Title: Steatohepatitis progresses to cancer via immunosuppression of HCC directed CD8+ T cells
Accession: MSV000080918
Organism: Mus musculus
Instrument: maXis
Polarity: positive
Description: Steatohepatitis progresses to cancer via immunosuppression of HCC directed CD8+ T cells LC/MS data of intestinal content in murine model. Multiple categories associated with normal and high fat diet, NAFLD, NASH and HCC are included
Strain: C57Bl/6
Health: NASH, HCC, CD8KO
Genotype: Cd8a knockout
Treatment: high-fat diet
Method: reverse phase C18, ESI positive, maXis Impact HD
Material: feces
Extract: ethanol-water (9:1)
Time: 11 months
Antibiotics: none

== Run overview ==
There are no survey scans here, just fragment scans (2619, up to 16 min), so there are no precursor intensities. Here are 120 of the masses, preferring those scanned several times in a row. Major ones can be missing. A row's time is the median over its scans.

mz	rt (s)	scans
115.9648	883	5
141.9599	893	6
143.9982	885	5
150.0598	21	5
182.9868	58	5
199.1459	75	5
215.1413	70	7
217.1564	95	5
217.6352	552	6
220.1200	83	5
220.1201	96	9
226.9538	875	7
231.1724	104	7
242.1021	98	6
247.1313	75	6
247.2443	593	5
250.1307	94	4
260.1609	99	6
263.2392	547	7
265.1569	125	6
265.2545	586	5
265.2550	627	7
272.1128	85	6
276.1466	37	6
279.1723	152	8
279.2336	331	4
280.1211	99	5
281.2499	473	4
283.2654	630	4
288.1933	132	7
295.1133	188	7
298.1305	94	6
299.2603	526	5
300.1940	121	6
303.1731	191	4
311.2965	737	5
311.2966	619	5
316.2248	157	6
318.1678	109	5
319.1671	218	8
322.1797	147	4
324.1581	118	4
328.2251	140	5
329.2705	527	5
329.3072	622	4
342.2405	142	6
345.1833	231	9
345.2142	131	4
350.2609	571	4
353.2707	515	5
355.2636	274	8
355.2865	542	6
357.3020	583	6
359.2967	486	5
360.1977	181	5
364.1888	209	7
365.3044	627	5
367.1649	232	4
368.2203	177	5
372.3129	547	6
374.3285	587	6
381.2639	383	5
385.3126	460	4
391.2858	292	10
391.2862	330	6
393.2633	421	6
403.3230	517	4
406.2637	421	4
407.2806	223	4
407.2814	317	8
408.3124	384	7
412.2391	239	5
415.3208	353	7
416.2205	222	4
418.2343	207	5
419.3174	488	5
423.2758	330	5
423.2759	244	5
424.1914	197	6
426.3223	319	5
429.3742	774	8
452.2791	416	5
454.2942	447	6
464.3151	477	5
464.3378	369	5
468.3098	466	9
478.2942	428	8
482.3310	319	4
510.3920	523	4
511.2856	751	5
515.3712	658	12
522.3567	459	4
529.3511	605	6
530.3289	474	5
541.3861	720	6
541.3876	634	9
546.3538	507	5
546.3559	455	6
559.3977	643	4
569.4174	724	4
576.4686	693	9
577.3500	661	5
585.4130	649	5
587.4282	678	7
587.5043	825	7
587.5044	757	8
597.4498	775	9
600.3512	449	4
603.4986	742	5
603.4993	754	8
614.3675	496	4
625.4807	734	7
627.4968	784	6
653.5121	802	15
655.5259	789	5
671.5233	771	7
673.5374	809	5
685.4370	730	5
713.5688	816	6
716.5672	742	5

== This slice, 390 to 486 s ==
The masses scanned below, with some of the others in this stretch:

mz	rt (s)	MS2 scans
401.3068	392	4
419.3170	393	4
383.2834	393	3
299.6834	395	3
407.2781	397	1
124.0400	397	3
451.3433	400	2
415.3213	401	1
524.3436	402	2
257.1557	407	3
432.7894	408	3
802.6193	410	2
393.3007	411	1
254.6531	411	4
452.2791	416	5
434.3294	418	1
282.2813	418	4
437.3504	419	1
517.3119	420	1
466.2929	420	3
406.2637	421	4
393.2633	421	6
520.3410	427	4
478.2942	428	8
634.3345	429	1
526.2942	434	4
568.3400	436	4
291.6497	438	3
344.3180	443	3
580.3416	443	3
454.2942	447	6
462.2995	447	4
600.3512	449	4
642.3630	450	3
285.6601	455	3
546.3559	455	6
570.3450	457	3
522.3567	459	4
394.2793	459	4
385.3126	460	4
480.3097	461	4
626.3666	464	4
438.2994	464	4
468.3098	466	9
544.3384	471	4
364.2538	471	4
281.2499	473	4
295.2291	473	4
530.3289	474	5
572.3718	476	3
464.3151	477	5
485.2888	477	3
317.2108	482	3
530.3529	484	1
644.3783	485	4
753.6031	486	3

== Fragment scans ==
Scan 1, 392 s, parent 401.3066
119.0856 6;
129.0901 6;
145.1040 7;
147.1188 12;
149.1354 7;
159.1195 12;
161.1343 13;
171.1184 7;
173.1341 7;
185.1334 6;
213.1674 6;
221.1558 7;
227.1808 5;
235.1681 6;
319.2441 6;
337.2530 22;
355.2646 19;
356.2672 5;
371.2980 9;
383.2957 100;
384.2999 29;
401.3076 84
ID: Tentatively CCOC(=O)CCC(C)C1CCC2C3C(O)C(O)C4CC(O)CCC4(C)C3CCC12C or a related isomer (C26H44O5, [M+H-2H2O]+).
Peaks: 401.3076 precursor; 383.2957 C26H39O2+ (loss of H2O); 371.2980 C25H39O2+ (loss of CH2O); 355.2646 C24H35O2+ (loss of C2H6O); 337.2530 C24H33O+; 319.2441 C24H31+; 227.1808 C17H23+; 221.1558 C14H21O2+; 185.1334 C14H17+; 173.1341 C13H17+; 171.1184 C13H15+; 161.1343 C12H17+; 147.1188 C11H15+; 119.0856 C9H11+
Possible structures for C26H44O5 [M+H-2H2O]+ (probability): CCOC(=O)CCC(C)C1CCC2C3C(O)C(O)C4CC(O)CCC4(C)C3CCC12C: 40%; none of these: 60%

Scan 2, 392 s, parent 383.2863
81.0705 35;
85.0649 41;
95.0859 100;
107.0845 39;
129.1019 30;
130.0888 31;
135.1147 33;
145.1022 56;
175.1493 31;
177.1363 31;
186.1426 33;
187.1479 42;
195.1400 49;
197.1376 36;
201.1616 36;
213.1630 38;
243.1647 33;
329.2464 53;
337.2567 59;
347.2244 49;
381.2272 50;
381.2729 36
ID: By mass alone: 145.1022 C11H13+, 81.0705 C6H9+. No confident formula. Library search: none.

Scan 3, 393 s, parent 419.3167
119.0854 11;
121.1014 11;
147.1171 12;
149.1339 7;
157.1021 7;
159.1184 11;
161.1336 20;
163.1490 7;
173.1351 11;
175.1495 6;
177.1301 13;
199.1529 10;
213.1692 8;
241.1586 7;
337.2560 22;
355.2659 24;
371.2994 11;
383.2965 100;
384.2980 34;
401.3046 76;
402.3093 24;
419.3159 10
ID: Elutes with scan 1, and together they fit one molecule, C26H44O5, as [M+H-2H2O]+ there and [M+H-H2O]+ here. So this ion is probably C26H43O4+.
Peaks: 419.3159 precursor; 401.3046 C26H41O3+ (loss of H2O); 383.2965 C26H39O2+ (loss of 2 H2O); 371.2994 C25H39O2+ (loss of CH4O2); 355.2659 C24H35O2+; 337.2560 C24H33O+; 175.1495 C13H19+; 163.1490 C12H19+; 161.1336 C12H17+; 159.1184 C12H15+; 157.1021 C12H13+; 149.1339 C11H17+; 147.1171 C11H15+; 121.1014 C9H13+; 119.0854 C9H11+

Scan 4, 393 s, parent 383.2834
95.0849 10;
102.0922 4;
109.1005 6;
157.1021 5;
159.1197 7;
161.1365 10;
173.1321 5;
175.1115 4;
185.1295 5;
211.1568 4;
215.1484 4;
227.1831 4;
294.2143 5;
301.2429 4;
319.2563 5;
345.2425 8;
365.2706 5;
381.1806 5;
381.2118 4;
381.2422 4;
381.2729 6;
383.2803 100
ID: Best ion formula, uncertain: C22H39O5+. A better scan would help confirm this.

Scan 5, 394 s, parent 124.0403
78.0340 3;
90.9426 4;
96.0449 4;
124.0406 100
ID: Tentatively Picolinic acid, O=C(O)c1ccccn1 (C6H5NO2, [M+H]+).
Peaks: 124.0406 precursor; 96.0449 C5H6NO+ (loss of CO); 78.0340 C5H4N+ (loss of CH2O2)
Possible structures for C6H5NO2 [M+H]+ (probability): Picolinic acid, O=C(O)c1ccccn1: 66%; none of these: 34%

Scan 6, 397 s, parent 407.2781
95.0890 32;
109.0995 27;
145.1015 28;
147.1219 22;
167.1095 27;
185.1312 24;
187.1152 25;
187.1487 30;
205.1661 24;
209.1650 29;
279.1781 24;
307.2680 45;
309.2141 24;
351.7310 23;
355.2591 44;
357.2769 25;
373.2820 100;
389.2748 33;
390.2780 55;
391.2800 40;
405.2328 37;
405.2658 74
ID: The ion is C24H39O5+. A better scan would help confirm this. Much of the strong signal is not assigned to this ion.

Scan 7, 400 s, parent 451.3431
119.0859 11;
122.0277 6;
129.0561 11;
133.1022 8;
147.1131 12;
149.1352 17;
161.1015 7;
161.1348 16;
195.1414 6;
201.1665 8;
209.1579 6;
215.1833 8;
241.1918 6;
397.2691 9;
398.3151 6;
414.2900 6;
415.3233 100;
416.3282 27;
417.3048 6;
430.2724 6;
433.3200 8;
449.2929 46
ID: Best ion formula, uncertain: C27H47O5+.
Peaks: 417.3048 C26H41O4+; 415.3233 C27H43O3+ (loss of 2 H2O); 201.1665 C15H21+; 161.1348 C12H17+; 133.1022 C10H13+; 129.0561 C6H9O3+; 119.0859 C9H11+

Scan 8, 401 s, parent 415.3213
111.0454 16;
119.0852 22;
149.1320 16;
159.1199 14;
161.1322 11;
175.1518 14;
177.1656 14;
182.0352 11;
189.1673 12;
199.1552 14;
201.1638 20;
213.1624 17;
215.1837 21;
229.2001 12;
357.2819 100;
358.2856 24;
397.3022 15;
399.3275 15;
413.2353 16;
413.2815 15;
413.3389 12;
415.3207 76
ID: Best ion formula, uncertain: C27H43O3+.

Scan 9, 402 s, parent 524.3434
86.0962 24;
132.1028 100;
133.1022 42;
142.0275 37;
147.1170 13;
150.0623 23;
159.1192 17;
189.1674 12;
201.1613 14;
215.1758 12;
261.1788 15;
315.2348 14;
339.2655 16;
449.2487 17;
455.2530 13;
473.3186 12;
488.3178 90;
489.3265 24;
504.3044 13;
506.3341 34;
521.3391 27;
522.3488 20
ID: Best ion formula, uncertain: C29H50NO5S+. Class: Steroids and steroid derivatives.
Peaks: 506.3341 C29H48NO4S+ (loss of H2O); 488.3178 C29H46NO3S+ (loss of 2 H2O); 189.1674 C11H25S+; 159.1192 C12H15+; 147.1170 C11H15+; 133.1022 C10H13+; 132.1028 C6H14NO2+; 86.0962 C5H12N+
Possible structures for C29H49NO5S [M+H]+ (probability): Met-CDCA, CSCCC(NC(=O)CCC(C)C1CCC2C3C(O)CC4CC(O)CCC4(C)C3CCC12C)C(=O)O: 7%; CCOC(=O)C(CS)NC(=O)CCC(C)C1CCC2C3C(O)CC4CC(O)CCC4(C)C3CCC12C (in silico): 5%; none of these: 88%

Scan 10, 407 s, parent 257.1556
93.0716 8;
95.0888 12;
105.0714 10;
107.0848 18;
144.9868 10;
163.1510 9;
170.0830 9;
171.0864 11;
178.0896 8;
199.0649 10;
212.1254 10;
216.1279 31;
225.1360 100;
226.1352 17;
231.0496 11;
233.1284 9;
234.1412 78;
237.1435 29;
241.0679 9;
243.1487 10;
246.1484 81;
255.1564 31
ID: By mass alone: 105.0714 C8H9+, 93.0716 C7H9+. No confident formula. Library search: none.

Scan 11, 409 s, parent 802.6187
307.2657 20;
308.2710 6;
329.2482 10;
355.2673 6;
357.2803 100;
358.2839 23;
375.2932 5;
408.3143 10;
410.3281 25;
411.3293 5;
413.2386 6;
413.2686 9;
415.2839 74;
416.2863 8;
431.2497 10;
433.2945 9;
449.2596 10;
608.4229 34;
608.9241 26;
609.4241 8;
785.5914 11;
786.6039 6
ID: The ion is C48H84NO8+. Class: Steroids and steroid derivatives. Another ion of the same compound would help confirm this.
Peaks: 785.5914 C48H81O8+ (loss of NH3); 608.4229 C34H58NO8+; 449.2596 C25H37O7+; 415.2839 C26H39O4+; 413.2686 C26H37O4+; 410.3281 C24H44NO4+; 408.3143 C24H42NO4+; 375.2932 C24H39O3+; 357.2803 C24H37O2+; 355.2673 C24H35O2+; 329.2482 C22H33O2+; 307.2657 C20H35O2+

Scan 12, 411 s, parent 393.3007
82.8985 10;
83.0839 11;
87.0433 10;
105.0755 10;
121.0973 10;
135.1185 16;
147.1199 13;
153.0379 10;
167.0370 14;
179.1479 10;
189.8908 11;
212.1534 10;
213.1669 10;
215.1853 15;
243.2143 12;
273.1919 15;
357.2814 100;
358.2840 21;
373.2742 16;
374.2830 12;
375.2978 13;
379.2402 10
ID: Best ion formula, uncertain: C24H41O4+.

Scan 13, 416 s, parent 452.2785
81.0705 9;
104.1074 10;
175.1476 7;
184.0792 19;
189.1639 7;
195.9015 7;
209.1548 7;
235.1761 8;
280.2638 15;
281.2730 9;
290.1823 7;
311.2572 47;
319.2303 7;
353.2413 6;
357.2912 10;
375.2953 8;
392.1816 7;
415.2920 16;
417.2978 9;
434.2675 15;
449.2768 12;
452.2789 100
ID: Best ion formula, uncertain: C21H43NO7P+. Class: Glycerophospholipids.
Peaks: 452.2789 precursor; 434.2675 C21H41NO6P+ (loss of H2O); 319.2303 C20H31O3+; 311.2572 C19H35O3+; 280.2638 C18H34NO+; 209.1548 C13H21O2+; 189.1639 C14H21+; 175.1476 C13H19+; 104.1074 C5H14NO+; 81.0705 C6H9+

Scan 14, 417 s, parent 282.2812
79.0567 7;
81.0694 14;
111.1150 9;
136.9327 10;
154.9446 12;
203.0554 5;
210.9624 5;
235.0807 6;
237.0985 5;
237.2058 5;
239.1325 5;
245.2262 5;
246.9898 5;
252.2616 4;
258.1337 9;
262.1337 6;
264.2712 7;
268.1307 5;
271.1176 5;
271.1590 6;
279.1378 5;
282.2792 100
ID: The ion is C18H36NO+. A better scan would help confirm this.

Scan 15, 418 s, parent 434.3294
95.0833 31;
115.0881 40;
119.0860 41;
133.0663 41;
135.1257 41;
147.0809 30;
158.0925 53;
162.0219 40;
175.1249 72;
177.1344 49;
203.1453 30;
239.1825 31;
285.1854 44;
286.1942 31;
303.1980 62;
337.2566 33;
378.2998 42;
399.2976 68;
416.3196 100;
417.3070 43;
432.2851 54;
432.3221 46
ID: Best ion formula, uncertain: C26H44NO4+.

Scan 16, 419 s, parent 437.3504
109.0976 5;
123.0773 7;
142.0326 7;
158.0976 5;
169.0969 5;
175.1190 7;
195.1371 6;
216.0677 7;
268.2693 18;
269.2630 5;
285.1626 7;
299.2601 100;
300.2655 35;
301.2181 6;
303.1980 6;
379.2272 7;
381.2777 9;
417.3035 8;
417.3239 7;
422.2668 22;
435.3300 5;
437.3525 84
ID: Probably FA 18:2 amide of arginine, C24H44N4O3, as [M+H]+.
Peaks: 437.3525 precursor; 299.2601 C18H35O3+; 216.0677 C12H10NO3+; 175.1190 C6H15N4O2+; 169.0969 C8H13N2O2+; 158.0976 C11H12N+; 123.0773 C3H11N2O3+

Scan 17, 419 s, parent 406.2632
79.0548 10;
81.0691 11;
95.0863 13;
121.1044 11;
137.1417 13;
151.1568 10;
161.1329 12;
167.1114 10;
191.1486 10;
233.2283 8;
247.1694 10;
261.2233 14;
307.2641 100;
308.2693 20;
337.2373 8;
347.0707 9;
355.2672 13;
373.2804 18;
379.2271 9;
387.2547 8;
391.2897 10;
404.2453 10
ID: Best ion formula, uncertain: C20H40NO5S+. A better scan would help confirm this.
Peaks: 337.2373 C20H33O4+; 307.2641 C20H35O2+; 261.2233 C18H29O+; 233.2283 C17H29+; 191.1486 C10H23OS+; 161.1329 C12H17+; 95.0863 C7H11+; 81.0691 C6H9+; 79.0548 C6H7+

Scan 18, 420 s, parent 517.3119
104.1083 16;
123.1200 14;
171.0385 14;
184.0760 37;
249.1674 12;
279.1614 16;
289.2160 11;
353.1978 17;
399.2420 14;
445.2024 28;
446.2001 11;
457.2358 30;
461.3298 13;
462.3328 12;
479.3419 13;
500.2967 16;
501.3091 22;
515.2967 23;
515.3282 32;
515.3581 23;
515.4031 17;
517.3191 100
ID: Best ion formula, uncertain: C24H48NNaO7P+. The selected precursor is its M+1 isotope peak.

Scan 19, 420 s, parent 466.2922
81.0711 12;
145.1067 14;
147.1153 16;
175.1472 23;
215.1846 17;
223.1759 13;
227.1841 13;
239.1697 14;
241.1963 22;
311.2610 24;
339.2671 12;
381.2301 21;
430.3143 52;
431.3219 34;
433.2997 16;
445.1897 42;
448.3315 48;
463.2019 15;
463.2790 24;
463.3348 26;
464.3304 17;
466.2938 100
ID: Best ion formula, uncertain: C22H45NO7P+. A better scan would help confirm this.

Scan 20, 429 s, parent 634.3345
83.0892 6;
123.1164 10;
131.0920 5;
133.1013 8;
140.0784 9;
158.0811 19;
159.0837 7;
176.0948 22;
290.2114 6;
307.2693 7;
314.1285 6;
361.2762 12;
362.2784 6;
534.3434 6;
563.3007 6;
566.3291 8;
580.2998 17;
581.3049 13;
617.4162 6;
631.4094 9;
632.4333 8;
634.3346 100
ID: C34H42F2N7O3+ fits the precursor's mass; [M+H]+ of C34H41F2N7O3. Structure not assigned.
Peaks: 634.3346 precursor; 580.2998 C34H36F2N7+ (loss of 3 H2O); 534.3434 C32H42F2N5+ (loss of C2N2O3); 158.0811 C7H12NO3+; 133.1013 C10H13+; 123.1164 C9H15+

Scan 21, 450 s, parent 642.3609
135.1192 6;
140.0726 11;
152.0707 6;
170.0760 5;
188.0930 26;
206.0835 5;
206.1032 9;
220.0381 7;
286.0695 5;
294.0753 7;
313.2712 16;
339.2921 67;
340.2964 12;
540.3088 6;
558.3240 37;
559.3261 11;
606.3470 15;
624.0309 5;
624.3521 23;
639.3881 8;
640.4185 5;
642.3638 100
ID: C38H46F2N5O2+ fits the precursor's mass; [M+H]+ of C38H45F2N5O2. Structure not assigned.
Peaks: 642.3638 precursor; 624.3521 C38H44F2N5O+ (loss of H2O); 606.3470 C38H42F2N5+ (loss of 2 H2O); 313.2712 C20H35F2+; 206.1032 C9H12N5O+; 206.0835 C9H9FN5+; 188.0930 C9H10N5+; 170.0760 C4H10F2N3O2+; 152.0707 C8H10NO2+; 140.0726 C7H10NO2+; 135.1192 C7H16FO+

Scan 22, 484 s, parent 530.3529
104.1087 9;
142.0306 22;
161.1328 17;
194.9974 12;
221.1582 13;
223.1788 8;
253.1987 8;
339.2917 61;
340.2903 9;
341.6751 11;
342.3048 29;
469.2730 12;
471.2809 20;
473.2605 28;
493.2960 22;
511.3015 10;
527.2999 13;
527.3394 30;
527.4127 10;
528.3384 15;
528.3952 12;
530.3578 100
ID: Mass differences fit C3H9N to 471.2809. By mass alone: 104.1087 C5H14NO+. No confident formula. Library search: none.

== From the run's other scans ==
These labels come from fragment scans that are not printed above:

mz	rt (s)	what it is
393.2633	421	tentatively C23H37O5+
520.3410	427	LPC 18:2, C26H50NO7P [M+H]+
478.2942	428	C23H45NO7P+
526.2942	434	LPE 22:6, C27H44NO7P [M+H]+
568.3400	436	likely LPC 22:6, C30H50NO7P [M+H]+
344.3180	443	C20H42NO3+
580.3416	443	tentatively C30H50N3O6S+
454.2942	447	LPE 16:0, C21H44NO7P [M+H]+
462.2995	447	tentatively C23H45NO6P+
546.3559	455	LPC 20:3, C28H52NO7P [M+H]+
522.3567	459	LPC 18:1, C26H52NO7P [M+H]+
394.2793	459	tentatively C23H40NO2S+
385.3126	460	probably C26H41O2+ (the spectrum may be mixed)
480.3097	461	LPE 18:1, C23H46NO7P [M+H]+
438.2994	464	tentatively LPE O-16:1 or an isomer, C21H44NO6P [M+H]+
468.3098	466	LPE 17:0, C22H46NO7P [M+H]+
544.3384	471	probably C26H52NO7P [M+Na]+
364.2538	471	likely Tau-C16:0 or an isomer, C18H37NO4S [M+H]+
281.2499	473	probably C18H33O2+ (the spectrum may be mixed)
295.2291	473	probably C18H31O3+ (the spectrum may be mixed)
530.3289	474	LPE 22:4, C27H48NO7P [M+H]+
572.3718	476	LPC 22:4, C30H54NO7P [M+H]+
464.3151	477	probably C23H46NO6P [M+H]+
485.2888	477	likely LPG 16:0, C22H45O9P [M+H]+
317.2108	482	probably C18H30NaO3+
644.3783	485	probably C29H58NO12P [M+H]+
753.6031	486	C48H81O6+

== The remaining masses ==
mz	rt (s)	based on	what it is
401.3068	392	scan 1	tentatively CCOC(=O)CCC(C)C1CCC2C3C(O)C(O)C4CC(O)CCC4(C)C3CCC12C or an isomer, C26H44O5 [M+H-2H2O]+
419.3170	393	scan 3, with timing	probably [M+H-H2O]+ of the molecule that gives 401.3068 (C26H44O5)
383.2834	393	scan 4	tentatively C22H39O5+
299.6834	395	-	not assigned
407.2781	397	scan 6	probably C24H39O5+ (the spectrum may be mixed)
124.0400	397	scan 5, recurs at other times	tentatively Picolinic acid, C6H5NO2 [M+H]+ (perhaps background, or a peak's tail)
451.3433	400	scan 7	tentatively C27H47O5+
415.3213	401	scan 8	tentatively C27H43O3+
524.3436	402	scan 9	tentatively C29H50NO5S+
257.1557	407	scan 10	not assigned
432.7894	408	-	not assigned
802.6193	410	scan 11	probably C48H84NO8+
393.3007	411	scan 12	tentatively C24H41O4+
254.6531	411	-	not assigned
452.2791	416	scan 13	tentatively C21H43NO7P+
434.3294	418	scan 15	tentatively C26H44NO4+
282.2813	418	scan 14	probably C18H36NO+
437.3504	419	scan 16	likely FA 18:2 amide of arginine, C24H44N4O3 [M+H]+
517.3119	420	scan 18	perhaps an isotope peak of C24H48NNaO7P+
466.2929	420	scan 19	tentatively C22H45NO7P+
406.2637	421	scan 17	tentatively C20H40NO5S+
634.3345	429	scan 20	probably C34H41F2N7O3 [M+H]+
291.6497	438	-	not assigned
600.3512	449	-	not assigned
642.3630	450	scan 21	probably C38H45F2N5O2 [M+H]+
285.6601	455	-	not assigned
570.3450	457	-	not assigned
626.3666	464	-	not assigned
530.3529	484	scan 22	not assigned

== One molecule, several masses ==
- At 392 s, 2 masses probably come from one molecule, tentatively CCOC(=O)CCC(C)C1CCC2C3C(O)C(O)C4CC(O)CCC4(C)C3CCC12C or an isomer (C26H44O5): 401.3068 [M+H-2H2O]+ and 419.3170 [M+H-H2O]+.